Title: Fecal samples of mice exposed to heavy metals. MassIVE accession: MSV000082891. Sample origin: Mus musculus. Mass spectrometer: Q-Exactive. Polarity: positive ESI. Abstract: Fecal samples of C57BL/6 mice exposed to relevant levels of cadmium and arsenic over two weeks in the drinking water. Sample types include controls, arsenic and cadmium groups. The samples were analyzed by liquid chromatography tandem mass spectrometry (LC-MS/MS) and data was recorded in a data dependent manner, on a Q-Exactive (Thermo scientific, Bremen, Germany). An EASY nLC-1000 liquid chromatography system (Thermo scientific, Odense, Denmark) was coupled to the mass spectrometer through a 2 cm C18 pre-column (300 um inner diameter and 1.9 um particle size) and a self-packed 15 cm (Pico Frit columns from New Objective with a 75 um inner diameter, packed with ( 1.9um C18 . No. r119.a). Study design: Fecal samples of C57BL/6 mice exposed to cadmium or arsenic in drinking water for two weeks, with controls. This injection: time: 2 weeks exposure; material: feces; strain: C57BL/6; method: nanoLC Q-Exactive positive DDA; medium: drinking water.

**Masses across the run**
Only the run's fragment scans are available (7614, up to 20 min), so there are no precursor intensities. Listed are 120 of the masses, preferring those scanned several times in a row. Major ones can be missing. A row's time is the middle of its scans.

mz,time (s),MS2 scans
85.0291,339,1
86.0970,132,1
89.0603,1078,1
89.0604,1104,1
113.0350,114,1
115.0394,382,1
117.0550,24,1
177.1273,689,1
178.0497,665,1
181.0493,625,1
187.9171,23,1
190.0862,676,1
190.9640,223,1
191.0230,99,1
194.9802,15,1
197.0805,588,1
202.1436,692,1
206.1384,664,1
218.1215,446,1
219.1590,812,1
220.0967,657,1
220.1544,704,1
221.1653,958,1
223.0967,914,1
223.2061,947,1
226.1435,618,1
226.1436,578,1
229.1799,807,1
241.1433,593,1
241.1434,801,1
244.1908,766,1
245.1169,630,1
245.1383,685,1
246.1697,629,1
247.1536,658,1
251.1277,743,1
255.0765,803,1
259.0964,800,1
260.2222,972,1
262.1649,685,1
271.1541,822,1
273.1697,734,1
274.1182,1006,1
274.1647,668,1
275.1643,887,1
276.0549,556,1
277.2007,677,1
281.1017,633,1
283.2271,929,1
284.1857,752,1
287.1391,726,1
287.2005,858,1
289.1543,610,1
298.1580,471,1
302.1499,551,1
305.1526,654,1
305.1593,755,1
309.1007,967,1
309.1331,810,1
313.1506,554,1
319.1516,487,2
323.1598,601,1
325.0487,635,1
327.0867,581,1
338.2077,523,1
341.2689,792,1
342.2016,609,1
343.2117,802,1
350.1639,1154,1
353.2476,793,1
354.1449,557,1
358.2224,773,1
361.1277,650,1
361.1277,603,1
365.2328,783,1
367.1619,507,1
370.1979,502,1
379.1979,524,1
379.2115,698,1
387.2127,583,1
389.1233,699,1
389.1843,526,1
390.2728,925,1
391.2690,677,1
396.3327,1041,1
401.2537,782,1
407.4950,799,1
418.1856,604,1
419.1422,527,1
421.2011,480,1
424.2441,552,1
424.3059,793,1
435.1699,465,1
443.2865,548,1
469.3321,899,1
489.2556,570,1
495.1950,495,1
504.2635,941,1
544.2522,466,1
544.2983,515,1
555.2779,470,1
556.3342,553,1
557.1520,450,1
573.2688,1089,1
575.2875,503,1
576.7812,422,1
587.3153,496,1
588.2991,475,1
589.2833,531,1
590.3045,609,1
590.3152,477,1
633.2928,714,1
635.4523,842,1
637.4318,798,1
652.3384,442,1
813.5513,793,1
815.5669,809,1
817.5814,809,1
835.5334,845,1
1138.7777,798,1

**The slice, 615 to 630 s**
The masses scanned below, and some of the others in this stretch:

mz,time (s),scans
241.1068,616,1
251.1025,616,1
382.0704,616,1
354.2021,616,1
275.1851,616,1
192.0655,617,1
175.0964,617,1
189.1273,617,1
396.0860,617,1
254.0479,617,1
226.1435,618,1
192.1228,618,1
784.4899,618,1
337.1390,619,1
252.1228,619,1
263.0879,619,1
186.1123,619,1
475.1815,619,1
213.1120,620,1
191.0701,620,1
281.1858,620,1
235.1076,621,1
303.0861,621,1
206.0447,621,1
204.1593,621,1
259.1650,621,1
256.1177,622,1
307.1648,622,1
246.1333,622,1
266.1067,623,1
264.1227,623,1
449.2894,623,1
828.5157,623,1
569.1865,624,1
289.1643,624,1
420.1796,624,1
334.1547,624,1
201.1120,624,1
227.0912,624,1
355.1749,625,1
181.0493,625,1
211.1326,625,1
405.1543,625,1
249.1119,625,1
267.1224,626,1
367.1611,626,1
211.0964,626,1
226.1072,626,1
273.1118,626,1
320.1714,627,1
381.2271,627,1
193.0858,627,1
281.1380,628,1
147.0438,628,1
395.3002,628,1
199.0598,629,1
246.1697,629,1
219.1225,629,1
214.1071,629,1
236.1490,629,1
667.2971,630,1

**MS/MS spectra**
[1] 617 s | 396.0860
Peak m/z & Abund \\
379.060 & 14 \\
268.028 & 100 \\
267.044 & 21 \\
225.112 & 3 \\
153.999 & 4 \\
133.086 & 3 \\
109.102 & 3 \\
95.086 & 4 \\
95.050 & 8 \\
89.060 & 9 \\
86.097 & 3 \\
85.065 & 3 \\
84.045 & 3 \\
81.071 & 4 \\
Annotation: Neutral losses: NH3 to 379.060, C5H7NO3 to 267.044. Ranked ion formulas (unconfirmed): C16H18N3O7S+, score 0.84. If C16H18N3O7S+: assigned product ions: 379.060 C16H15N2O7S+, 268.028 C11H10NO5S+, 267.044 C11H11N2O4S+, 153.999 C2H4NO7+, 95.086 C7H11+, 95.050 C6H7O+, 89.060 C4H9O2+. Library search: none.

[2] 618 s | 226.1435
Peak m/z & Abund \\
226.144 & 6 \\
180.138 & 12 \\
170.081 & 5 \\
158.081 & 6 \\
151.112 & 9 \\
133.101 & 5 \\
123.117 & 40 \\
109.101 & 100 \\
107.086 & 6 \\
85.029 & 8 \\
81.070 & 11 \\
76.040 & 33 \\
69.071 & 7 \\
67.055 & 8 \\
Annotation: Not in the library, but it fragments like *N=CC(=O)O with * = one 8:1 acyl chain offset by +28.0313 = +C2H4. Formula C12H19NO3, [M+H]+. The scaffold is a hypothesis.
Assigned peaks: 226.144 C12H20NO3+ precursor | 180.138 C11H18NO+ (CH2O2 lost) | 151.112 C10H15O+ (C2H5NO2 lost) | 133.101 C10H13+ (C2H7NO3 lost) | 123.117 C9H15+ (C3H5NO3 lost) | 109.101 C8H13+ (C4H7NO3 lost) | 107.086 C8H11+ (C4H9NO3 lost) | 81.070 C6H9+ (C6H11NO3 lost) | 76.040 C2H6NO2+ (C10H14O lost) | 67.055 C5H7+ (C7H13NO3 lost)

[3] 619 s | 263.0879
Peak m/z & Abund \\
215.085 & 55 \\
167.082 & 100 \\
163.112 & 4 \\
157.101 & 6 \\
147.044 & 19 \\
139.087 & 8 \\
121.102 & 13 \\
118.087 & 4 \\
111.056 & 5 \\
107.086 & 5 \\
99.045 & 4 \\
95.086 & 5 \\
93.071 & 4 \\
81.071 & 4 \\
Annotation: Best ion formula, uncertain: C12H16NaO5+. This ion alone may not settle the call.

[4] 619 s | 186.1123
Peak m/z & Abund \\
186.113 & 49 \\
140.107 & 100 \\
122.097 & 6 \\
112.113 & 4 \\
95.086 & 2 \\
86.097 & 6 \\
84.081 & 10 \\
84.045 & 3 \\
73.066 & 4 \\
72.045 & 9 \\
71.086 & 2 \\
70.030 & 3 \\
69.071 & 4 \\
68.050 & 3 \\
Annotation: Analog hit: 2-methyl-2-(piperidin-1-yl)propanoic acid | CC(C)(C(=O)O)N1CCCCC1 | [M+H]+ | delta +13.9793 | +O -H2. That gives C9H15NO3 ([M+H]+). Treat the relationship as a lead only.
Assigned peaks: 186.113 C9H16NO3+ precursor | 140.107 C8H14NO+ (CH2O2 lost) | 86.097 C5H12N+ (C4H4O3 lost) | 84.081 C5H10N+ (C4H6O3 lost) | 84.045 C4H6NO+ (C5H10O2 lost) | 72.045 C3H6NO+ (C6H10O2 lost) | 70.030 C3H4NO+ (C6H12O2 lost) | 69.071 C5H9+ (C4H7NO3 lost)

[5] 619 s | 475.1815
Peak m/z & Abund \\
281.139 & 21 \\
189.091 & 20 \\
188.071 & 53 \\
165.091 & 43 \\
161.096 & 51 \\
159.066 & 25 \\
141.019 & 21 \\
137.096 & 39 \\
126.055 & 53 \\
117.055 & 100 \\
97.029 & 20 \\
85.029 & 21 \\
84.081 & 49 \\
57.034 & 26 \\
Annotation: Fragments with one fitting formula: 117.055 C5H9O3+, 97.029 C5H5O2+, 85.029 C4H5O2+, 84.081 C5H10N+, 57.034 C3H5O+. Commonly read as 84.081 (lysine or pipecolate immonium), though other structures fit. No confident formula. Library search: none.

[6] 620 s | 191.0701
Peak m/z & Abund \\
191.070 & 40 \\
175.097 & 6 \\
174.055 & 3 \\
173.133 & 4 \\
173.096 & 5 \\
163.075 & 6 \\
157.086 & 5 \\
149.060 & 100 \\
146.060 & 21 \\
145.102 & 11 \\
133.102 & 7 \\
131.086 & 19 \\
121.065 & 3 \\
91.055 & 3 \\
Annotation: Best ion formula, uncertain: C11H11O3+. Confidence 0.76.
Assigned peaks: 191.070 C11H11O3+ precursor | 163.075 C10H11O2+ (CO lost) | 149.060 C9H9O2+ (C2H2O lost)

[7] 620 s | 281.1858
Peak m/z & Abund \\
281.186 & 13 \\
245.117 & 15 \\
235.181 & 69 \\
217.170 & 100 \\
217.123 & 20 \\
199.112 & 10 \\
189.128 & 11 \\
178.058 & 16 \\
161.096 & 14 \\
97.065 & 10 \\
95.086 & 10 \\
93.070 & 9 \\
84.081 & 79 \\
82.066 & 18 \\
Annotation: Best ion formula, uncertain: C15H25N2O3+. Confidence 0.83.
Assigned peaks: 281.186 C15H25N2O3+ precursor | 235.181 C14H23N2O+ (CH2O2 lost) | 217.170 C14H21N2+ (CH2O2 + H2O lost) | 217.123 C14H17O2+ | 199.112 C14H15O+ | 189.128 C13H17O+ (C2H8N2O2 lost) | 161.096 C11H13O+ (C4H12N2O2 lost) | 97.065 C6H9O+ (C9H16N2O2 lost) | 95.086 C7H11+ (C8H14N2O3 lost) | 93.070 C7H9+ (C8H16N2O3 lost) | 84.081 C5H10N+ (C10H15NO3 lost) | 82.066 C5H8N+ (C10H17NO3 lost)

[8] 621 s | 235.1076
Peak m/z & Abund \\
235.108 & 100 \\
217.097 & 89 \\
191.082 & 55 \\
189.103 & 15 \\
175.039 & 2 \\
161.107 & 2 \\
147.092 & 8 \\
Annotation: Tentatively 4-(2-hydroxyethyl)-6,7-dimethyl-1H-quinoxaline-2,3-dione, Cc1cc2[nH]c(=O)c(=O)n(CCO)c2cc1C (C12H14N2O3, [M+H]+). Confidence 0.56.
Structure candidates for C12H14N2O3 [M+H]+, most likely first: 4-(2-hydroxyethyl)-6,7-dimethyl-1H-quinoxaline-2,3-dione, Cc1cc2[nH]c(=O)c(=O)n(CCO)c2cc1C (56%) | not listed (44%)
Assigned peaks: 235.108 C12H15N2O3+ precursor | 217.097 C12H13N2O2+ (H2O lost) | 191.082 C10H11N2O2+ (C2H4O lost) | 189.103 C11H13N2O+ (CH2O2 lost) | 147.092 C9H11N2+ (C3H4O3 lost)

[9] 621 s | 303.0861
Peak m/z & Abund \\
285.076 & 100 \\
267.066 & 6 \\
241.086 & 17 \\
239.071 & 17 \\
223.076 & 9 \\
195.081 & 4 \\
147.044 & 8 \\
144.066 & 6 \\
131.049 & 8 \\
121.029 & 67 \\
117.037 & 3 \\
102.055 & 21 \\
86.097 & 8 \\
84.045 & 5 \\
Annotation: Likely formula C16H14O6 ([M+H]+, ion C16H15O6+). Confidence 0.86.
Assigned peaks: 285.076 C16H13O5+ (H2O lost) | 267.066 C16H11O4+ (2 H2O lost) | 241.086 C15H13O3+ (CH2O3 lost) | 239.071 C15H11O3+ (CH2O2 + H2O lost) | 223.076 C15H11O2+ (CH4O4 lost) | 195.081 C14H11O+ (C2H4O5 lost) | 147.044 C9H7O2+ (C7H8O4 lost) | 131.049 C9H7O+ (C7H8O5 lost) | 121.029 C7H5O2+ (C9H10O4 lost)

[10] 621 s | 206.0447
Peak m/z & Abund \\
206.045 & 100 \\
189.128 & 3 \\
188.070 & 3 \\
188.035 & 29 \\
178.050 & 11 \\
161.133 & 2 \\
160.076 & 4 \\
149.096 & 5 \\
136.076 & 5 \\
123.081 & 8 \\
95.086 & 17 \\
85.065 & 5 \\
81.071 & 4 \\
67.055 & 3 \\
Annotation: The ion is C10H8NO4+. A better scan would help confirm this.

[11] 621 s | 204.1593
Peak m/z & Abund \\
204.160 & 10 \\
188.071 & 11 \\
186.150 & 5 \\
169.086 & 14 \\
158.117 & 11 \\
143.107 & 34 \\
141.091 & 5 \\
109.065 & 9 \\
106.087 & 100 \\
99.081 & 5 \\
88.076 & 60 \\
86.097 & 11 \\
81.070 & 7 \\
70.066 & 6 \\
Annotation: [M+H]+ of C10H21NO3, probably N,N-bis(2-hydroxyethyl)hexanamide, CCCCCC(=O)N(CCO)CCO. Confidence 0.73. Class: Fatty Acyls.
Structure candidates for C10H21NO3 [M+H]+, most likely first: N,N-bis(2-hydroxyethyl)hexanamide, CCCCCC(=O)N(CCO)CCO (73%) | not listed (27%)
Assigned peaks: 204.160 C10H22NO3+ precursor | 186.150 C10H20NO2+ (H2O lost) | 158.117 C8H16NO2+ (C2H6O lost) | 143.107 C8H15O2+ (C2H7NO lost) | 141.091 C8H13O2+ | 109.065 C7H9O+ | 106.087 C4H12NO2+ (C6H10O lost) | 99.081 C6H11O+ (C4H11NO2 lost) | 88.076 C4H10NO+ (C6H12O2 lost) | 86.097 C5H12N+ (C5H10O3 lost) | 81.070 C6H9+ | 70.066 C4H8N+ (C6H14O3 lost)

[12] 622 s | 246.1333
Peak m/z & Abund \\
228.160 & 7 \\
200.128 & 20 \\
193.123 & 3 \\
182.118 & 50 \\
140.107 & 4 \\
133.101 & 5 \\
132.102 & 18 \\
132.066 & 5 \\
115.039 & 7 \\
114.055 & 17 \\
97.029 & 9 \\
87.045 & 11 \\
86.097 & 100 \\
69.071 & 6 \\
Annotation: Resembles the [M+H]+ spectrum of 2-(3-carboxypropanoylamino)-3-methylpentanoic acid (CCC(C)C(N=C(O)CCC(=O)O)C(=O)O, m/z 232.1179); the precursor differs by +CH2. So [M+H]+ of C11H19NO5. The formula is firmer than the structure.
Assigned peaks: 200.128 C10H18NO3+ (CH2O2 lost) | 182.118 C10H16NO2+ (CH2O2 + H2O lost) | 132.102 C6H14NO2+ (C5H6O3 lost) | 132.066 C5H10NO3+ (C6H10O2 lost) | 115.039 C5H7O3+ (C6H13NO2 lost) | 114.055 C5H8NO2+ (C6H12O3 lost) | 87.045 C4H7O2+ (C7H13NO3 lost) | 86.097 C5H12N+ (C6H8O5 lost) | 69.071 C5H9+ (C6H11NO5 lost)

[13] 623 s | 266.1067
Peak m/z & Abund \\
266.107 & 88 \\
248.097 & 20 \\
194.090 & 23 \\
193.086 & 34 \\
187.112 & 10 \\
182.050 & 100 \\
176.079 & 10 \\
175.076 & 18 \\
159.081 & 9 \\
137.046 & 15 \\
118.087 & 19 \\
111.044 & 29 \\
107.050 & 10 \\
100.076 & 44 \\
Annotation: Tentatively CSc1nc(NCC=C(C)CO)c2[nH]cnc2n1 (C11H15N5OS, [M+H]+). Confidence 0.65. Class: Imidazopyrimidines. A better scan would help confirm this.
Structure candidates for C11H15N5OS [M+H]+, most likely first: CSc1nc(NCC=C(C)CO)c2[nH]cnc2n1 (65%) | not listed (35%)
Assigned peaks: 266.107 C11H16N5OS+ precursor | 248.097 C11H14N5S+ (H2O lost) | 182.050 C6H8N5S+ (C5H8O lost) | 175.076 C9H9N3O+• | 137.046 C5H5N4O+ (C6H11NS lost) | 107.050 C7H7O+ (C4H9N5S lost) | 100.076 C5H10NO+ (C6H6N4S lost)

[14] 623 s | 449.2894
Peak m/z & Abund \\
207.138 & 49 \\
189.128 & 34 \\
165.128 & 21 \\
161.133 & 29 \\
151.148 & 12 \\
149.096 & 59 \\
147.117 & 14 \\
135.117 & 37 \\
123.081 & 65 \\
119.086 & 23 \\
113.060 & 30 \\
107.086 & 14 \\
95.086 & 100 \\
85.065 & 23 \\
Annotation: The ion is C26H41O6+. Confidence 0.97.
Assigned peaks: 207.138 C13H19O2+ | 189.128 C13H17O+ | 165.128 C11H17O+ | 161.133 C12H17+ | 151.148 C11H19+ | 149.096 C10H13O+ | 147.117 C11H15+ | 135.117 C10H15+ | 123.081 C8H11O+ | 119.086 C9H11+ | 113.060 C6H9O2+ | 107.086 C8H11+ | 95.086 C7H11+ | 85.065 C5H9O+

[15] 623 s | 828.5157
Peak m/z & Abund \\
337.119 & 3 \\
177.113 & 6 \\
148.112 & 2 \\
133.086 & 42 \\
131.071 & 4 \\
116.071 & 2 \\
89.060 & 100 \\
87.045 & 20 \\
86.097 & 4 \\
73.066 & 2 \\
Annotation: Tentatively OCCOCCOCCOCCOCCOCCOCCOCCOCCOCCOCCOCCOCCOCCOCCOCCOCCOCCO (C36H74O19, [M+NH4]+). Confidence 0.70.
Structure candidates for C36H74O19 [M+NH4]+, most likely first: OCCOCCOCCOCCOCCOCCOCCOCCOCCOCCOCCOCCOCCOCCOCCOCCOCCOCCO (70%) | not listed (30%)
Assigned peaks: 177.113 C8H17O4+ | 133.086 C6H13O3+ | 131.071 C6H11O3+ | 89.060 C4H9O2+ | 87.045 C4H7O2+

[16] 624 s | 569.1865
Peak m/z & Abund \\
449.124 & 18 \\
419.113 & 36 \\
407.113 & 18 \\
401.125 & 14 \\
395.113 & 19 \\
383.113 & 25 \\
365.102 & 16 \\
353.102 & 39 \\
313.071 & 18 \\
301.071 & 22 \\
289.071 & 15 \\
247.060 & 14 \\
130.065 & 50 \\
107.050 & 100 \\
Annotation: Likely formula C26H32O14 ([M+H]+, ion C26H33O14+). Confidence 0.96.
Assigned peaks: 449.124 C25H21O8+ | 419.113 C24H19O7+ | 407.113 C23H19O7+ | 401.125 C21H21O8+ (C5H12O6 lost) | 313.071 C17H13O6+ | 301.071 C16H13O6+ | 289.071 C15H13O6+ | 247.060 C13H11O5+ | 107.050 C7H7O+

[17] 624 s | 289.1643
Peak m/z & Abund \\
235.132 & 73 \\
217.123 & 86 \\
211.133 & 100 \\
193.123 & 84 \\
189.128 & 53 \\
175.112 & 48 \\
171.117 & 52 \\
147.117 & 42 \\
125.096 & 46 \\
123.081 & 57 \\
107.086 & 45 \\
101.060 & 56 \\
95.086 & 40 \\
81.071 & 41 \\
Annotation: Likely formula C14H24O6 ([M+H]+, ion C14H25O6+). Confidence 0.76.
Assigned peaks: 217.123 C14H17O2+ | 211.133 C12H19O3+ (C2H6O3 lost) | 193.123 C12H17O2+ | 189.128 C13H17O+ | 175.112 C12H15O+ | 171.117 C13H15+ | 147.117 C11H15+ | 125.096 C8H13O+ (C6H12O5 lost) | 123.081 C8H11O+ (C6H14O5 lost) | 107.086 C8H11+ (C6H14O6 lost) | 101.060 C5H9O2+ (C9H16O4 lost) | 95.086 C7H11+ (C7H14O6 lost) | 81.071 C6H9+

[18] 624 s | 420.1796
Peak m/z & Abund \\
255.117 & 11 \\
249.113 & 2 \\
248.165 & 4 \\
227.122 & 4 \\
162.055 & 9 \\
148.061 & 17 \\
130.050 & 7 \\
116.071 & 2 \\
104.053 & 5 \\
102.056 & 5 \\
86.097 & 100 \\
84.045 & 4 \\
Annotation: Likely formula C17H29N3O7S ([M+H]+, ion C17H30N3O7S+). Confidence 0.79.
Structure candidates for C17H29N3O7S [M+H]+, most likely first: CSCCC(NC=O)C(=O)NC(CC(C)C)C(=O)NC(CCC(=O)O)C(=O)O (49%) | not listed (51%)
Assigned peaks: 255.117 C12H19N2O2S+ (C5H11NO5 lost) | 227.122 C11H19N2OS+ (C6H11NO6 lost) | 162.055 C9H8NO2+ | 148.061 C5H10NO4+ | 130.050 C5H8NO3+ | 104.053 C4H10NS+ | 102.056 C4H8NO2+ | 86.097 C5H12N+

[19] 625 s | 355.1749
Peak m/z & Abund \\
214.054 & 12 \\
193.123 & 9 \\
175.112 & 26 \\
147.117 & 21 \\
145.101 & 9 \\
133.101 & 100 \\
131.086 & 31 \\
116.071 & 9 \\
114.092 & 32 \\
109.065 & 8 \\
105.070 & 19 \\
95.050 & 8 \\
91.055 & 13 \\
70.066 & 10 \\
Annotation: Neutral losses: C6H12O6 to 175.112. Fragments with one fitting formula: 147.117 C11H15+, 145.101 C11H13+, 133.101 C10H13+, 131.086 C10H11+, 116.071 C5H10NO2+, 105.070 C8H9+, 95.050 C6H7O+, 91.055 C7H7+, 70.066 C4H8N+. No confident formula. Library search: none.

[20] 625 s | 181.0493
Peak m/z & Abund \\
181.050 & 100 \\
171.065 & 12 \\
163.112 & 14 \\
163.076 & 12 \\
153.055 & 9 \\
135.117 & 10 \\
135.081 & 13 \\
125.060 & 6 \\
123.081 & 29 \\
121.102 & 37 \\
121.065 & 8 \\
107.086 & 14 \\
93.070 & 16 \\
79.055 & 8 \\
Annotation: The ion is C9H9O4+.

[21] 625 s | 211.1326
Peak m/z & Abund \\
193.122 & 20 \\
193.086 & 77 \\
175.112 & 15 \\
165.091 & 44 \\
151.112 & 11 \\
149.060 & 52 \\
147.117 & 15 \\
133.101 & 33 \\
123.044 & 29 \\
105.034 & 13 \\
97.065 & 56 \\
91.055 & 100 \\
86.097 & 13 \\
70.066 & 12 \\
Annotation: Neutral losses: H2O to 193.122, 2 H2O to 175.112, C2H6O to 165.091, CH2O2 + H2O to 147.117. Fragments with one fitting formula: 147.117 C11H15+, 133.101 C10H13+, 97.065 C6H9O+, 91.055 C7H7+, 86.097 C5H12N+. Commonly read as 91.055 (benzyl or tropylium), though other structures fit. No confident formula. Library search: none.

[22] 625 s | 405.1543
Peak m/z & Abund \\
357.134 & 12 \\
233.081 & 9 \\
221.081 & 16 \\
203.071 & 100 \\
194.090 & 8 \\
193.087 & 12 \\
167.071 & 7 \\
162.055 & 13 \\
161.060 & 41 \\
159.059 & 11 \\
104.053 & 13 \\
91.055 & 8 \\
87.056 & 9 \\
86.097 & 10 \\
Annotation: The ion is C21H25O8+. Confidence 1.00.
Assigned peaks: 357.134 C20H21O6+ (CH4O2 lost) | 233.081 C13H13O4+ (C8H12O4 lost) | 221.081 C12H13O4+ (C9H12O4 lost) | 203.071 C12H11O3+ | 193.087 C11H13O3+ | 167.071 C9H11O3+ | 161.060 C10H9O2+ | 91.055 C7H7+

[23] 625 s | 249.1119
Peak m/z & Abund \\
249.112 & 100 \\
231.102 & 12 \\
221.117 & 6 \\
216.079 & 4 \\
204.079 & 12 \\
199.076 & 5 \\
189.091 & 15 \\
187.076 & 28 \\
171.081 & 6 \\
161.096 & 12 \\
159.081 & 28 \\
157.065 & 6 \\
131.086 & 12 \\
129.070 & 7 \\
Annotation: The ion is C14H17O4+. Confidence 1.00.
Assigned peaks: 249.112 C14H17O4+ precursor | 231.102 C14H15O3+ (H2O lost) | 221.117 C13H17O3+ (CO lost) | 216.079 C13H12O3+• | 204.079 C12H12O3+• | 199.076 C13H11O2+ | 189.091 C12H13O2+ (C2H4O2 lost) | 187.076 C12H11O2+ (C2H6O2 lost) | 171.081 C12H11O+ (C2H6O3 lost) | 161.096 C11H13O+ (C3H4O3 lost) | 159.081 C11H11O+ (C3H6O3 lost) | 157.065 C11H9O+ (C3H8O3 lost) | 131.086 C10H11+ (C4H6O4 lost) | 129.070 C10H9+ (C4H8O4 lost)

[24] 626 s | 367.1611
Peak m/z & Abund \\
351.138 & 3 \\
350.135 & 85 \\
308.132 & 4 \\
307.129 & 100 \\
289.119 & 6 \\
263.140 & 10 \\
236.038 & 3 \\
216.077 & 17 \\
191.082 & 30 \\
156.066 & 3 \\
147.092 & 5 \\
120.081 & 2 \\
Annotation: Likely formula C16H19N3O6 ([M+NH4]+, ion C16H23N4O6+). Confidence 0.76.
Assigned peaks: 350.135 C16H20N3O6+ (NH3 lost) | 307.129 C15H19N2O5+ (CH4N2O lost) | 289.119 C15H17N2O4+ (CH6N2O2 lost) | 263.140 C14H19N2O3+ (C2H4N2O3 lost) | 216.077 C11H10N3O2+ (C5H13NO4 lost) | 191.082 C10H11N2O2+ (C6H12N2O4 lost) | 147.092 C9H11N2+

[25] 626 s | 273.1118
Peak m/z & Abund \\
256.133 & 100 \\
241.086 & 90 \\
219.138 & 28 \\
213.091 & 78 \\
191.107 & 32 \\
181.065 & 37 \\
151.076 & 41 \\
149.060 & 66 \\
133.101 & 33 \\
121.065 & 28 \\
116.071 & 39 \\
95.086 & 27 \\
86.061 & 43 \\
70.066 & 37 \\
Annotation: Neutral losses: CH4O to 241.086, C2H4O2 to 213.091. Fragments with one fitting formula: 133.101 C10H13+, 116.071 C5H10NO2+, 95.086 C7H11+, 86.061 C4H8NO+, 70.066 C4H8N+. Commonly read as 70.066 (proline immonium), though other structures fit. No confident formula. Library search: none.

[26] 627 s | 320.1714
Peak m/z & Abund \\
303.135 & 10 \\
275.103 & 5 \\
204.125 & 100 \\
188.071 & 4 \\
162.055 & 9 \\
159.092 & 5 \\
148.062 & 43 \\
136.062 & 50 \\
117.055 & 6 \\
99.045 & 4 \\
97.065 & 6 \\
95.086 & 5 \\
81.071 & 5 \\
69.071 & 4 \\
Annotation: Likely formula C15H21N5O3 ([M+H]+, ion C15H22N5O3+). Confidence 0.94.
Assigned peaks: 204.125 C10H14N5+ (C5H8O3 lost) | 188.071 C11H10NO2+ (C4H12N4O lost) | 162.055 C9H8NO2+ (C6H14N4O lost) | 159.092 C10H11N2+ (C5H11N3O3 lost) | 148.062 C6H6N5+ (C9H16O3 lost) | 136.062 C5H6N5+ (C10H16O3 lost) | 117.055 C5H9O3+ | 99.045 C5H7O2+ | 97.065 C6H9O+ | 95.086 C7H11+ | 81.071 C6H9+ | 69.071 C5H9+

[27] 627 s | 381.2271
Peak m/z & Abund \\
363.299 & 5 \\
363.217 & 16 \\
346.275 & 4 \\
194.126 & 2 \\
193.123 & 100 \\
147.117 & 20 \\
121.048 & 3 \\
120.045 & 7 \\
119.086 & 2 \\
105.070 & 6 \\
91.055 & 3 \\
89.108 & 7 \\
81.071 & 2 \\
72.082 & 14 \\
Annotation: Neutral losses: H2O to 363.217. Fragments with one fitting formula: 147.117 C11H15+, 105.070 C8H9+, 89.108 C4H13N2+, 72.082 C4H10N+. No confident formula. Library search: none.

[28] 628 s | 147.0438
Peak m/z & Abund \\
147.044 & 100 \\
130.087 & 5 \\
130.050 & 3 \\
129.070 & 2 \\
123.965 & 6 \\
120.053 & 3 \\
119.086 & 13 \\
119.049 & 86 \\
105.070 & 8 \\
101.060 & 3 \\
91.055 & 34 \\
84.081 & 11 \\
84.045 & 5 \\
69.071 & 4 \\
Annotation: Neutral losses: CO to 119.049. Fragments with one fitting formula: 91.055 C7H7+, 84.081 C5H10N+, 84.045 C4H6NO+. Commonly read as 91.055 (benzyl or tropylium), though other structures fit. No confident formula. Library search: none.

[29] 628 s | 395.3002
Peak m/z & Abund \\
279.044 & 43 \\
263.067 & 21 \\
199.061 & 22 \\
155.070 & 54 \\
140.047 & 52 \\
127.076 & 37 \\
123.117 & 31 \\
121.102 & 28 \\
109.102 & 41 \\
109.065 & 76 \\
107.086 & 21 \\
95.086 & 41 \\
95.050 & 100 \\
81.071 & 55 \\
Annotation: Fragments with one fitting formula: 123.117 C9H15+, 121.102 C9H13+, 109.102 C8H13+, 107.086 C8H11+, 95.086 C7H11+, 95.050 C6H7O+, 81.071 C6H9+. No confident formula. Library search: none.

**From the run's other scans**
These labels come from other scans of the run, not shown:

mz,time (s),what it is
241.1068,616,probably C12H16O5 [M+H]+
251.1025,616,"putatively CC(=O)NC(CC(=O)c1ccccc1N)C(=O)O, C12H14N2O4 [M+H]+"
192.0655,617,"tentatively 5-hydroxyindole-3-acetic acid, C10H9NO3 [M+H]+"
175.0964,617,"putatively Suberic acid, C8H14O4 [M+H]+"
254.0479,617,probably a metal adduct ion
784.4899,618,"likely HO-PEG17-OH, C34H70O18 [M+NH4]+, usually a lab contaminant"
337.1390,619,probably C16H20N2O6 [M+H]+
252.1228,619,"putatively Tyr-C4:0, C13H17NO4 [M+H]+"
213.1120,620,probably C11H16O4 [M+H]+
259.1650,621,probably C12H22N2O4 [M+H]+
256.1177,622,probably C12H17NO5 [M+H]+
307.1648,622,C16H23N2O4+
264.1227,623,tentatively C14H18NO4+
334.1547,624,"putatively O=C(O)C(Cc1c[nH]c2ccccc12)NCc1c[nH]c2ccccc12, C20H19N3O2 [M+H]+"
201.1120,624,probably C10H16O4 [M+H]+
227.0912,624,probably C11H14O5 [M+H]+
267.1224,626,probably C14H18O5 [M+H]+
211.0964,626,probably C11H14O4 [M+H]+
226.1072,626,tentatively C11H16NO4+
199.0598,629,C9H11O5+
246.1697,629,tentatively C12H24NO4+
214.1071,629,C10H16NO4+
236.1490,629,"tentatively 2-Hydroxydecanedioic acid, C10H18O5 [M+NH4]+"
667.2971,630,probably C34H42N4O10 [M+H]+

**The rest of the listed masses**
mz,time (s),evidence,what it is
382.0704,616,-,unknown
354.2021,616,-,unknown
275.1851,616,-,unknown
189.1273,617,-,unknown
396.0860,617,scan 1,unknown
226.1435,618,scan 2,probably C12H19NO3 [M+H]+
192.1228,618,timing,probably [M+NH4]+ of the molecule that gives 175.0964 (putatively Suberic acid)
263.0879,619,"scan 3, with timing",probably [M+Na]+ of the molecule that gives 241.1068 (C12H16O5)
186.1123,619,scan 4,probably C9H15NO3 [M+H]+
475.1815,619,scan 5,unknown
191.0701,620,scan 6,tentatively C11H11O3+
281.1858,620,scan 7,tentatively C15H25N2O3+
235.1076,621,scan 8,"tentatively 4-(2-hydroxyethyl)-6,7-dimethyl-1H-quinoxaline-2,3-dione, C12H14N2O3 [M+H]+"
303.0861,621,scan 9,probably C16H14O6 [M+H]+
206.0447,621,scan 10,probably C10H8NO4+
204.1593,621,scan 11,"likely N,N-bis(2-hydroxyethyl)hexanamide, C10H21NO3 [M+H]+, usually a lab contaminant"
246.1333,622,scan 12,probably C11H19NO5 [M+H]+
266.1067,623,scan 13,"tentatively CSc1nc(NCC=C(C)CO)c2[nH]cnc2n1, C11H15N5OS [M+H]+"
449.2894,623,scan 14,C26H41O6+
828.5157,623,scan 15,"tentatively OCCOCCOCCOCCOCCOCCOCCOCCOCCOCCOCCOCCOCCOCCOCCOCCOCCOCCO, C36H74O19 [M+NH4]+, usually a lab contaminant"
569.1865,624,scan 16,probably C26H32O14 [M+H]+
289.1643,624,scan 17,probably C14H24O6 [M+H]+
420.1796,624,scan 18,probably C17H29N3O7S [M+H]+
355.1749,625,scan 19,unknown
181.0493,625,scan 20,probably C9H9O4+
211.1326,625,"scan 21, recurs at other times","unknown (perhaps background, or a peak's tail)"
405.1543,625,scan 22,C21H25O8+
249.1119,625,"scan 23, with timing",probably [M+H-H2O]+ of the molecule that gives 267.1224 (C14H18O5)
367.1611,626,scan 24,probably C16H19N3O6 [M+NH4]+
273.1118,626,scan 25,unknown
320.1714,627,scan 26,probably C15H21N5O3 [M+H]+
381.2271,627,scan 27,unknown
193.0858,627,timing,probably [M+H-H2O]+ of the molecule that gives 211.0964 (C11H14O4)
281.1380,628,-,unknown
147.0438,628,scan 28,unknown
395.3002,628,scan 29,unknown
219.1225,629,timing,probably [M+H]+ of the molecule that gives 236.1490 (tentatively 2-Hydroxydecanedioic acid)

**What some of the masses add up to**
- At 616 s, 2 masses probably come from one molecule, C12H16O5: 241.1068 [M+H]+ and 263.0879 [M+Na]+.
- At 617 s, 2 masses probably come from one molecule, putatively Suberic acid (C8H14O4): 175.0964 [M+H]+ and 192.1228 [M+NH4]+.
- At 626 s, 2 masses probably come from one molecule, C14H18O5: 267.1224 [M+H]+ and 249.1119 [M+H-H2O]+.
- At 626 s, 2 masses probably come from one molecule, C11H14O4: 211.0964 [M+H]+ and 193.0858 [M+H-H2O]+.
- At 629 s, 2 masses probably come from one molecule, tentatively 2-Hydroxydecanedioic acid (C10H18O5): 236.1490 [M+NH4]+ and 219.1225 [M+H]+.